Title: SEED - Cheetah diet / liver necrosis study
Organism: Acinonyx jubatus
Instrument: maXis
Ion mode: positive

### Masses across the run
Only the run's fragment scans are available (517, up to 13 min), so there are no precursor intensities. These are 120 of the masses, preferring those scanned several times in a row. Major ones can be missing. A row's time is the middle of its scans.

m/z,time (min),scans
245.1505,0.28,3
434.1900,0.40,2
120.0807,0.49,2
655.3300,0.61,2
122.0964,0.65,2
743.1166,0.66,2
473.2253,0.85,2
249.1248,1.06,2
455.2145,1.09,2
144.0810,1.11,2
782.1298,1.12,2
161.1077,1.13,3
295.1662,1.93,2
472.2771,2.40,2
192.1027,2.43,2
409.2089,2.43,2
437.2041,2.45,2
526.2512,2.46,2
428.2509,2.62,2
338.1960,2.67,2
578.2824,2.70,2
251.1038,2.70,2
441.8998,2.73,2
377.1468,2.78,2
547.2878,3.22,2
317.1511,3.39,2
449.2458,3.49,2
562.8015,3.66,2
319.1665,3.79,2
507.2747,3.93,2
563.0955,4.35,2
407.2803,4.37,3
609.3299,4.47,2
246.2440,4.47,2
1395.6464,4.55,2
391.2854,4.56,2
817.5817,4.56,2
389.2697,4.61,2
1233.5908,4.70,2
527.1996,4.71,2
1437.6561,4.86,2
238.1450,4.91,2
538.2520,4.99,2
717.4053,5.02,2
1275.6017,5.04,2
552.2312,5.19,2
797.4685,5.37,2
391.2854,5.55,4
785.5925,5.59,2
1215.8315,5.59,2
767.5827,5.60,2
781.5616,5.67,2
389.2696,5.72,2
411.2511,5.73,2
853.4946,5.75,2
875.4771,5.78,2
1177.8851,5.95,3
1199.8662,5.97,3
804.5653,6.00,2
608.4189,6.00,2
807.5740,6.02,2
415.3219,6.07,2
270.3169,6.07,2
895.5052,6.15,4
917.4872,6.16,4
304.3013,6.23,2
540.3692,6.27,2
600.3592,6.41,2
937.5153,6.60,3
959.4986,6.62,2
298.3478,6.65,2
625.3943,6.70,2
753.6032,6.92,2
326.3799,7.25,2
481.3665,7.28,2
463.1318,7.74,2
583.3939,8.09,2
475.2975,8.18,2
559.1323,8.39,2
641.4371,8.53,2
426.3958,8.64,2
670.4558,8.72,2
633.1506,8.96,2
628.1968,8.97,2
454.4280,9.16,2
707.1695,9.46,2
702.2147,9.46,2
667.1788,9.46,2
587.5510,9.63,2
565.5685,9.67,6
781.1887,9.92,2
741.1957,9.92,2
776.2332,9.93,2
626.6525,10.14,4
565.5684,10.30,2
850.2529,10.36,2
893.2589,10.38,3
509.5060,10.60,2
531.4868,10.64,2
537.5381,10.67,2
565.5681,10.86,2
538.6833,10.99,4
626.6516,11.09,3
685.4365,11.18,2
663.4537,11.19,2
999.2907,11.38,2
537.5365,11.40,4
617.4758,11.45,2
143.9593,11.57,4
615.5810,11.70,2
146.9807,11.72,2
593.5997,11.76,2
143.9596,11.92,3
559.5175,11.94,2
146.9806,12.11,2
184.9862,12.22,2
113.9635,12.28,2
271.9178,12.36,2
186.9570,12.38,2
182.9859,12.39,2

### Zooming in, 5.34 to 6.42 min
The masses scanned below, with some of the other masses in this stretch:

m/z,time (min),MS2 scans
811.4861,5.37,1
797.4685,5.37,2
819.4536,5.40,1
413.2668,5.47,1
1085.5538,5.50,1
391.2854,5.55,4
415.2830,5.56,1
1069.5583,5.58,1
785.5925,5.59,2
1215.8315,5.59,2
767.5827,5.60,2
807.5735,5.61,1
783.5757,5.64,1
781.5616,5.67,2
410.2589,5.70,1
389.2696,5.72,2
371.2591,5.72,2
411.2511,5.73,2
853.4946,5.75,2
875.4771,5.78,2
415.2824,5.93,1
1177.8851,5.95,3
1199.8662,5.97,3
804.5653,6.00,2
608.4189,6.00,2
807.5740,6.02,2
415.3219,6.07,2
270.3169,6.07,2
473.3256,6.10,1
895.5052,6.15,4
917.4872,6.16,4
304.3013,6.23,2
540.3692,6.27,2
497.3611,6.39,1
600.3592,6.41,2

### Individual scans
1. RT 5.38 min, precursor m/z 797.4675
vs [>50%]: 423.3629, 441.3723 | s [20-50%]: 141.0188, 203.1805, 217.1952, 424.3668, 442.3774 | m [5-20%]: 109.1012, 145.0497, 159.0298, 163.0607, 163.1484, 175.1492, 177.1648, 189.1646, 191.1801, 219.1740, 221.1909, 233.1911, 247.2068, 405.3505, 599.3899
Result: [M+H]+ of C42H68O14; a weak lead is Soyasaponin III, CC1(C)CC(O)C2(C)CCC3(C)C(=CCC4C5(C)CCC(OC6OC(C(=O)O)C(O)C(O)C6OC6OC(CO)C(O)C(O)C6O)C(C)(CO)C5CCC43C)C2C1 or something close to it. Class: Prenol lipids.
Peaks: m/z 109.1012 C8H13+ | m/z 141.0188 C6H5O4+ | m/z 145.0497 C6H9O4+ | m/z 159.0298 C6H7O5+ | m/z 163.0607 C6H11O5+ | m/z 163.1484 C12H19+ | m/z 175.1492 C13H19+ | m/z 177.1648 C13H21+ | m/z 189.1646 C14H21+ | m/z 191.1801 C14H23+ | m/z 203.1805 C15H23+ | m/z 217.1952 C16H25+ | m/z 219.1740 C15H23O+ | m/z 221.1909 C15H25O+ | m/z 233.1911 C16H25O+ | m/z 247.2068 C17H27O+ | m/z 405.3505 C30H45+ | m/z 423.3629 C30H47O+ | m/z 441.3723 C30H49O2+

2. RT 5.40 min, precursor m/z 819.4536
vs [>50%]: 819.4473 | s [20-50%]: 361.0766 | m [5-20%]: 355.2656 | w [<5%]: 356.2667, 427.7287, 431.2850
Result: Appears at about the same time as scan 1, and together they fit one molecule, C42H68O14, as [M+H]+ there and [M+Na]+ here. [M+Na]+ of C42H68O14; a weak lead is Soyasaponin III, CC1(C)CC(O)C2(C)CCC3(C)C(=CCC4C5(C)CCC(OC6OC(C(=O)O)C(O)C(O)C6OC6OC(CO)C(O)C(O)C6O)C(C)(CO)C5CCC43C)C2C1 or something close to it. Class: Prenol lipids.
Chance of each structure for C42H68O14 [M+Na]+: Soyasaponin III, CC1(C)CC(O)C2(C)CCC3(C)C(=CCC4C5(C)CCC(OC6OC(C(=O)O)C(O)C(O)C6OC6OC(CO)C(O)C(O)C6O)C(C)(CO)C5CCC43C)C2C1, p=0.42 | CC1(C)CC2C3=CCC4C5(C)CCC(OC6OC(C(=O)O)C(O)C(O)C6OC6OC(CO)C(O)C(O)C6O)C(C)(CO)C5CCC4(C)C3(C)CCC2(C)CC1O, p=0.09 | CC1(C)CCC2(C(=O)O)CCC3(C)C(CCC4C5(C)CCCC(C)(OC6OC(C(=O)O)C(O)C(O)C6OC6OC(CO)C(O)C(O)C6O)C5CCC43C)C2(C)C1, p=0.07 | other, p=0.42
Peaks: m/z 355.2656 C24H35O2+ | m/z 819.4473 precursor

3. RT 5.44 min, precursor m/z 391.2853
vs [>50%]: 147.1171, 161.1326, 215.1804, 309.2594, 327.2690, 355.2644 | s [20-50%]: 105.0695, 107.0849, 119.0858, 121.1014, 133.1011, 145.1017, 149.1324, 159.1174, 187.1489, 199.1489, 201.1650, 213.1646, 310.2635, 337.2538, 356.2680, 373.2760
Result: 12-Ketolithocholic acid, C24H38O4, [M+H]+, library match (level 2). SMILES CC(CCC(=O)O)C1CCC2C3CCC4CC(O)CCC4(C)C3CC(=O)C12C. Belongs to Lipids and lipid-like molecules > Steroids and steroid derivatives.
Peaks: m/z 105.0695 C8H9+ | m/z 107.0849 C8H11+ | m/z 119.0858 C9H11+ | m/z 121.1014 C9H13+ | m/z 133.1011 C10H13+ | m/z 145.1017 C11H13+ | m/z 147.1171 C11H15+ | m/z 149.1324 C11H17+ | m/z 159.1174 C12H15+ | m/z 161.1326 C12H17+ | m/z 187.1489 C14H19+ | m/z 199.1489 C15H19+ | m/z 201.1650 C15H21+ | m/z 213.1646 C16H21+ | m/z 215.1804 C16H23+ | m/z 309.2594 C23H33+ | m/z 327.2690 C23H35O+ (loss of CH2O2 + H2O) | m/z 337.2538 C24H33O+ (loss of 3 H2O) | m/z 355.2644 C24H35O2+ (loss of 2 H2O) | m/z 373.2760 C24H37O3+ (loss of H2O)

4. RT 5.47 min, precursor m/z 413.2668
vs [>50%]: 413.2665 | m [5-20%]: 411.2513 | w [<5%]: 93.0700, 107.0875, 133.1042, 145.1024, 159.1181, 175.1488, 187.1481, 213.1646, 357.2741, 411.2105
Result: Elutes with scan 3, and the two masses fit one molecule, C24H38O4, as [M+H]+ there and [M+Na]+ here. The ion is then C24H38NaO4+.

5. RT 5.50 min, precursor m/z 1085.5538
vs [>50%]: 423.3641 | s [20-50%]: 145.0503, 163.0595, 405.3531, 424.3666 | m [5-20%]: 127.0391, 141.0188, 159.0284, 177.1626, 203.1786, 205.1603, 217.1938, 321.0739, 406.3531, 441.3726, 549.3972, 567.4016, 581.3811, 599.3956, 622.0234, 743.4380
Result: [M+H]+ of C54H84O22; a weak lead is CC1=C(O)C(=O)CC(OC2CC(C)(C)CC3C4=CCC5C6(C)CCC(OC7OC(C(=O)O)C(O)C(O)C7OC7OC(CO)C(O)C(O)C7OC7OC(CO)C(O)C(O)C7O)C(C)(CO)C6CCC5(C)C4(C)CCC23C)O1 or something close to it. Class: Prenol lipids.
Peaks: m/z 127.0391 C6H7O3+ | m/z 141.0188 C6H5O4+ | m/z 145.0503 C6H9O4+ | m/z 159.0284 C6H7O5+ | m/z 205.1603 C14H21O+ | m/z 405.3531 C30H45+ | m/z 423.3641 C30H47O+ | m/z 441.3726 C30H49O2+ | m/z 599.3956 C36H55O7+ | m/z 743.4380 C42H63O11+

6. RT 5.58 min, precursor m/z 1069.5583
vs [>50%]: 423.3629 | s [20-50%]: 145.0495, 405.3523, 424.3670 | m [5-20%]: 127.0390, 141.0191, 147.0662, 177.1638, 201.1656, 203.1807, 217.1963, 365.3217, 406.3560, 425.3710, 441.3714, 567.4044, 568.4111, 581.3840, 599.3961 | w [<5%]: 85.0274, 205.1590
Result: Likely Soyasaponin bg, CC1=C(O)C(=O)CC(OC2CC(C)(C)CC3C4=CCC5C6(C)CCC(OC7OC(C(=O)O)C(O)C(O)C7OC7OC(CO)C(O)C(O)C7OC7OC(C)C(O)C(O)C7O)C(C)(CO)C6CCC5(C)C4(C)CCC23C)O1 or a close isomer (C54H84O21, [M+H]+).
Peaks: m/z 127.0390 C6H7O3+ | m/z 141.0191 C6H5O4+ | m/z 145.0495 C6H9O4+ | m/z 147.0662 C6H11O4+ | m/z 177.1638 C13H21+ | m/z 203.1807 C15H23+ | m/z 205.1590 C14H21O+ | m/z 217.1963 C16H25+ | m/z 365.3217 C27H41+ | m/z 405.3523 C30H45+ | m/z 423.3629 C30H47O+ | m/z 441.3714 C30H49O2+ | m/z 599.3961 C36H55O7+

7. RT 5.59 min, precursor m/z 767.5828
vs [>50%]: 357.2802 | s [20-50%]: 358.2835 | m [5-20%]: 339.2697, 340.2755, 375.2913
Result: C48H79O7+; most likely C48H78O7 as [M+H]+. No structure assigned. Class: Steroids and steroid derivatives.
Chance of each structure for C48H78O7 [M+H]+: CC(CCC(=O)OC1CCC2(C)C(C1)CC(O)C1C2CCC2(C)C(C(C)CCC(=O)O)CCC12)C1CCC2C3C(O)CC4CC(O)CCC4(C)C3CCC12C, p=0.12 | CC(CCC(=O)OC1CCC2(C)C(CCC3C2CC(O)C2(C)C(C(C)CCC(=O)O)CCC32)C1)C1CCC2C3CCC4CC(O)CCC4(C)C3CC(O)C12C, p=0.08 | CC(CCC(=O)O)C1CCC2C3C(O)CC4CC(OC(=O)CCC(C)C5CCC6C7CCC8CC(O)CCC8(C)C7CC(O)C56C)CCC4(C)C3CCC12C, p=0.03 | CC(CCC(=O)OC1CCC2(C)C(C1)CC(O)C1C2CCC2(C)C(C(C)CCC(=O)O)CCC12)C1CCC2C3CC(O)C4CC(O)CCC4(C)C3CCC12C, p=0.03 | CC(CCC(=O)OC1CC2CC(O)CCC2(C)C2CCC3(C)C(C(C)CCC(=O)O)CCC3C12)C1CCC2C3C(O)CC4CC(O)CCC4(C)C3CCC12C, p=0.03 | other, p=0.71
Peaks: m/z 339.2697 C24H35O+ | m/z 357.2802 C24H37O2+ | m/z 375.2913 C24H39O3+

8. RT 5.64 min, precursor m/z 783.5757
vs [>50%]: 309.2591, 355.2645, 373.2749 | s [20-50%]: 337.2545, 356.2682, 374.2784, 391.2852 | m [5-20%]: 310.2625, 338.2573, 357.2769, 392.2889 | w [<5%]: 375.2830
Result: Ion formula probably C48H79O8+. A better scan would help confirm this.
Chance of each structure for C48H78O8 [M+H]+: CC(CCC(=O)O)C1CCC2C3C(O)CC4CC(OC(=O)CCC(C)C5CCC6C7C(O)CC8CC(O)CCC8(C)C7CC(O)C56C)CCC4(C)C3CCC12C, p=0.24 | CC(CCC(=O)OC1CCC2(C)C(C1)CC(O)C1C2CC(O)C2(C)C(C(C)CCC(=O)O)CCC12)C1CCC2C3CCC4CC(O)CCC4(C)C3CC(O)C12C, p=0.06 | CC(CCC(=O)OC1CCC2(C)C(C1)CC(O)C1C2CC(O)C2(C)C(C(C)CCC(=O)O)CCC12)C1CCC2C3C(O)CC4CC(O)CCC4(C)C3CCC12C, p=0.05 | other, p=0.65
Peaks: m/z 309.2591 C23H33+ | m/z 337.2545 C24H33O+ | m/z 355.2645 C24H35O2+ | m/z 373.2749 C24H37O3+ | m/z 391.2852 C24H39O4+

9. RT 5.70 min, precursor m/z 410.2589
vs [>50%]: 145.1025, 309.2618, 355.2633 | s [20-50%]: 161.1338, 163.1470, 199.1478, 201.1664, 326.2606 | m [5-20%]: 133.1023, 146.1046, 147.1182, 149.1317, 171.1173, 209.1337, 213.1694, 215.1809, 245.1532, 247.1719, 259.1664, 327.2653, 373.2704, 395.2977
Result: Low-mass fragments fit 171.1173 C13H15+, 161.1338 C12H17+, 133.1023 C10H13+.

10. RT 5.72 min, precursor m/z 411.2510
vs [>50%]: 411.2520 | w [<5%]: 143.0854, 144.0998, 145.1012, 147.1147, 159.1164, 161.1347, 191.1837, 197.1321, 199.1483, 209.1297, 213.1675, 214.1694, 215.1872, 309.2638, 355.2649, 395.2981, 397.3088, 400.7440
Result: Ion formula probably C24H36NaO4+.
Peaks: m/z 143.0854 C11H11+ | m/z 145.1012 C11H13+ | m/z 159.1164 C12H15+ | m/z 197.1321 C15H17+ | m/z 199.1483 C15H19+ | m/z 411.2520 precursor

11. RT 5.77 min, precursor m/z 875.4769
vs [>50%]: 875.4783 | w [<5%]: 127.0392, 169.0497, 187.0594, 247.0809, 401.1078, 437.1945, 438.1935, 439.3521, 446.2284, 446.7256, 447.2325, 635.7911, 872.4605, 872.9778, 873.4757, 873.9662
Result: Composition C45H72NaO15+; not identified further. Another ion of the same compound would help confirm this.

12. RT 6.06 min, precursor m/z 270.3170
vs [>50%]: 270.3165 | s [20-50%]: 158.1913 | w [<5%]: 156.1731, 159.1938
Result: [M]+ of C18H40N, probably Dimethyldioctylammonium, CCCCCCCC[N+](C)(C)CCCCCCCC. Class: Organonitrogen compounds.
Chance of each structure for C18H40N [M]+: Dimethyldioctylammonium, CCCCCCCC[N+](C)(C)CCCCCCCC, p=0.83 | other, p=0.17
Peaks: m/z 158.1913 C10H24N+ | m/z 270.3165 precursor

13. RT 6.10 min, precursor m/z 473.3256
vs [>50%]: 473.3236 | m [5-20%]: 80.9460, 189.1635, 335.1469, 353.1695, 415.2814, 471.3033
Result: Ion formula probably C27H46NaO5+. A better scan would help confirm this.

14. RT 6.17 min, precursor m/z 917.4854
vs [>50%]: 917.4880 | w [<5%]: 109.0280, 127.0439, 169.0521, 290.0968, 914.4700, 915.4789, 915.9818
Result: Composition C47H74NaO16+; not identified further. Another ion of the same compound would help confirm this.

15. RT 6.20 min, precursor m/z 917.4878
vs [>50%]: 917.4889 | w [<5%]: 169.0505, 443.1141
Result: C47H74NaO16+; most likely C47H74O16 as [M+Na]+. No structure assigned. Another ion of the same compound would help confirm this.
Peaks: m/z 169.0505 C8H9O4+ | m/z 443.1141 C26H19O7+ | m/z 917.4889 precursor

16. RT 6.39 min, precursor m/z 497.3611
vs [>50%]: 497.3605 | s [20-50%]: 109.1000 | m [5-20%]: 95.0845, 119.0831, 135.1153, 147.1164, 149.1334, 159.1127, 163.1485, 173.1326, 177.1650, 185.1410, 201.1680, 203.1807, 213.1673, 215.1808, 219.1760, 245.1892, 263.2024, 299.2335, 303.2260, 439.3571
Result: Ion formula probably C32H49O4+. A better scan would help confirm this.
Peaks: m/z 147.1164 C11H15+ | m/z 149.1334 C11H17+ | m/z 163.1485 C12H19+ | m/z 173.1326 C13H17+ | m/z 177.1650 C13H21+ | m/z 203.1807 C15H23+ | m/z 215.1808 C16H23+ | m/z 219.1760 C15H23O+ | m/z 245.1892 C17H25O+ | m/z 263.2024 C17H27O2+ | m/z 439.3571 C30H47O2+ (loss of C2H2O2) | m/z 497.3605 precursor

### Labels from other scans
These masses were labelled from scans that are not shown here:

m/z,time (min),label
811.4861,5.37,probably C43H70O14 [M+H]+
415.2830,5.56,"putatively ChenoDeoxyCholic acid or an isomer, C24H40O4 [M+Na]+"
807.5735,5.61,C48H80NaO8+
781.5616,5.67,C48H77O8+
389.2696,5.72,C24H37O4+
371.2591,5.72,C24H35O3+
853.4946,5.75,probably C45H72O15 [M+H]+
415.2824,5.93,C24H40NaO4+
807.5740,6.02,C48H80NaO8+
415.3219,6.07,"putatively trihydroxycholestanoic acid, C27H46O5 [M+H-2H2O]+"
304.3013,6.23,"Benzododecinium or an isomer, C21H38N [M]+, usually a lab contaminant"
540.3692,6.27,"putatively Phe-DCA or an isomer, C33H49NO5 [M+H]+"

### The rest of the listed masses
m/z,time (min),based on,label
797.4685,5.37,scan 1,"tentatively Soyasaponin III or an isomer, C42H68O14 [M+H]+"
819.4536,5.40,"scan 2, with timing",probably [M+Na]+ of the molecule that gives 797.4685 (tentatively Soyasaponin III or an isomer)
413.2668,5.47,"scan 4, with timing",probably [M+Na]+ of the molecule that gives 391.2854 (putatively 12-Ketolithocholic acid)
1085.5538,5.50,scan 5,"tentatively CC1=C(O)C(=O)CC(OC2CC(C)(C)CC3C4=CCC5C6(C)CCC(OC7OC(C(=O)O)C(O)C(O)C7OC7OC(CO)C(O)C(O)C7OC7OC(CO)C(O)C(O)C7O)C(C)(CO)C6CCC5(C)C4(C)CCC23C)O1 or an isomer, C54H84O22 [M+H]+"
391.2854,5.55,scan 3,"putatively 12-Ketolithocholic acid, C24H38O4 [M+H]+"
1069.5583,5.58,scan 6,"likely Soyasaponin bg or an isomer, C54H84O21 [M+H]+"
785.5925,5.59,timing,probably [2M+H]+ of the molecule that gives 415.2830 (putatively ChenoDeoxyCholic acid or an isomer)
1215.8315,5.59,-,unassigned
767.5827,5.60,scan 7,probably C48H78O7 [M+H]+
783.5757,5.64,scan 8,tentatively C48H79O8+
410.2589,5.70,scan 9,unassigned
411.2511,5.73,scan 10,tentatively C24H36NaO4+
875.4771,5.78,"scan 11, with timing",probably [M+Na]+ of the molecule that gives 853.4946 (C45H72O15)
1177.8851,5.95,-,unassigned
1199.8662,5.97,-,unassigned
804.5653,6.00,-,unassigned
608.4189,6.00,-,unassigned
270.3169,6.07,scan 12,"likely Dimethyldioctylammonium, C18H40N [M]+, usually a lab contaminant"
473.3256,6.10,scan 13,tentatively C27H46NaO5+
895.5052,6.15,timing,probably [M+H]+ of the molecule that gives 917.4872 (C47H74O16)
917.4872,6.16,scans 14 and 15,probably C47H74O16 [M+Na]+
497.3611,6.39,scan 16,tentatively C32H49O4+
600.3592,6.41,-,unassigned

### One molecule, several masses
- At 5.37 min, 2 masses probably come from one molecule, tentatively Soyasaponin III or an isomer (C42H68O14): 797.4685 [M+H]+ and 819.4536 [M+Na]+.
- At 5.55 min, 2 masses probably come from one molecule, putatively 12-Ketolithocholic acid (C24H38O4): 391.2854 [M+H]+ and 413.2668 [M+Na]+.
- At 5.56 min, 2 masses probably come from one molecule, putatively ChenoDeoxyCholic acid or an isomer (C24H40O4): 415.2830 [M+Na]+ and 785.5925 [2M+H]+.
- At 5.75 min, 2 masses probably come from one molecule, C45H72O15: 853.4946 [M+H]+ and 875.4771 [M+Na]+.
- At 6.16 min, 2 masses probably come from one molecule, C47H74O16: 917.4872 [M+Na]+ and 895.5052 [M+H]+.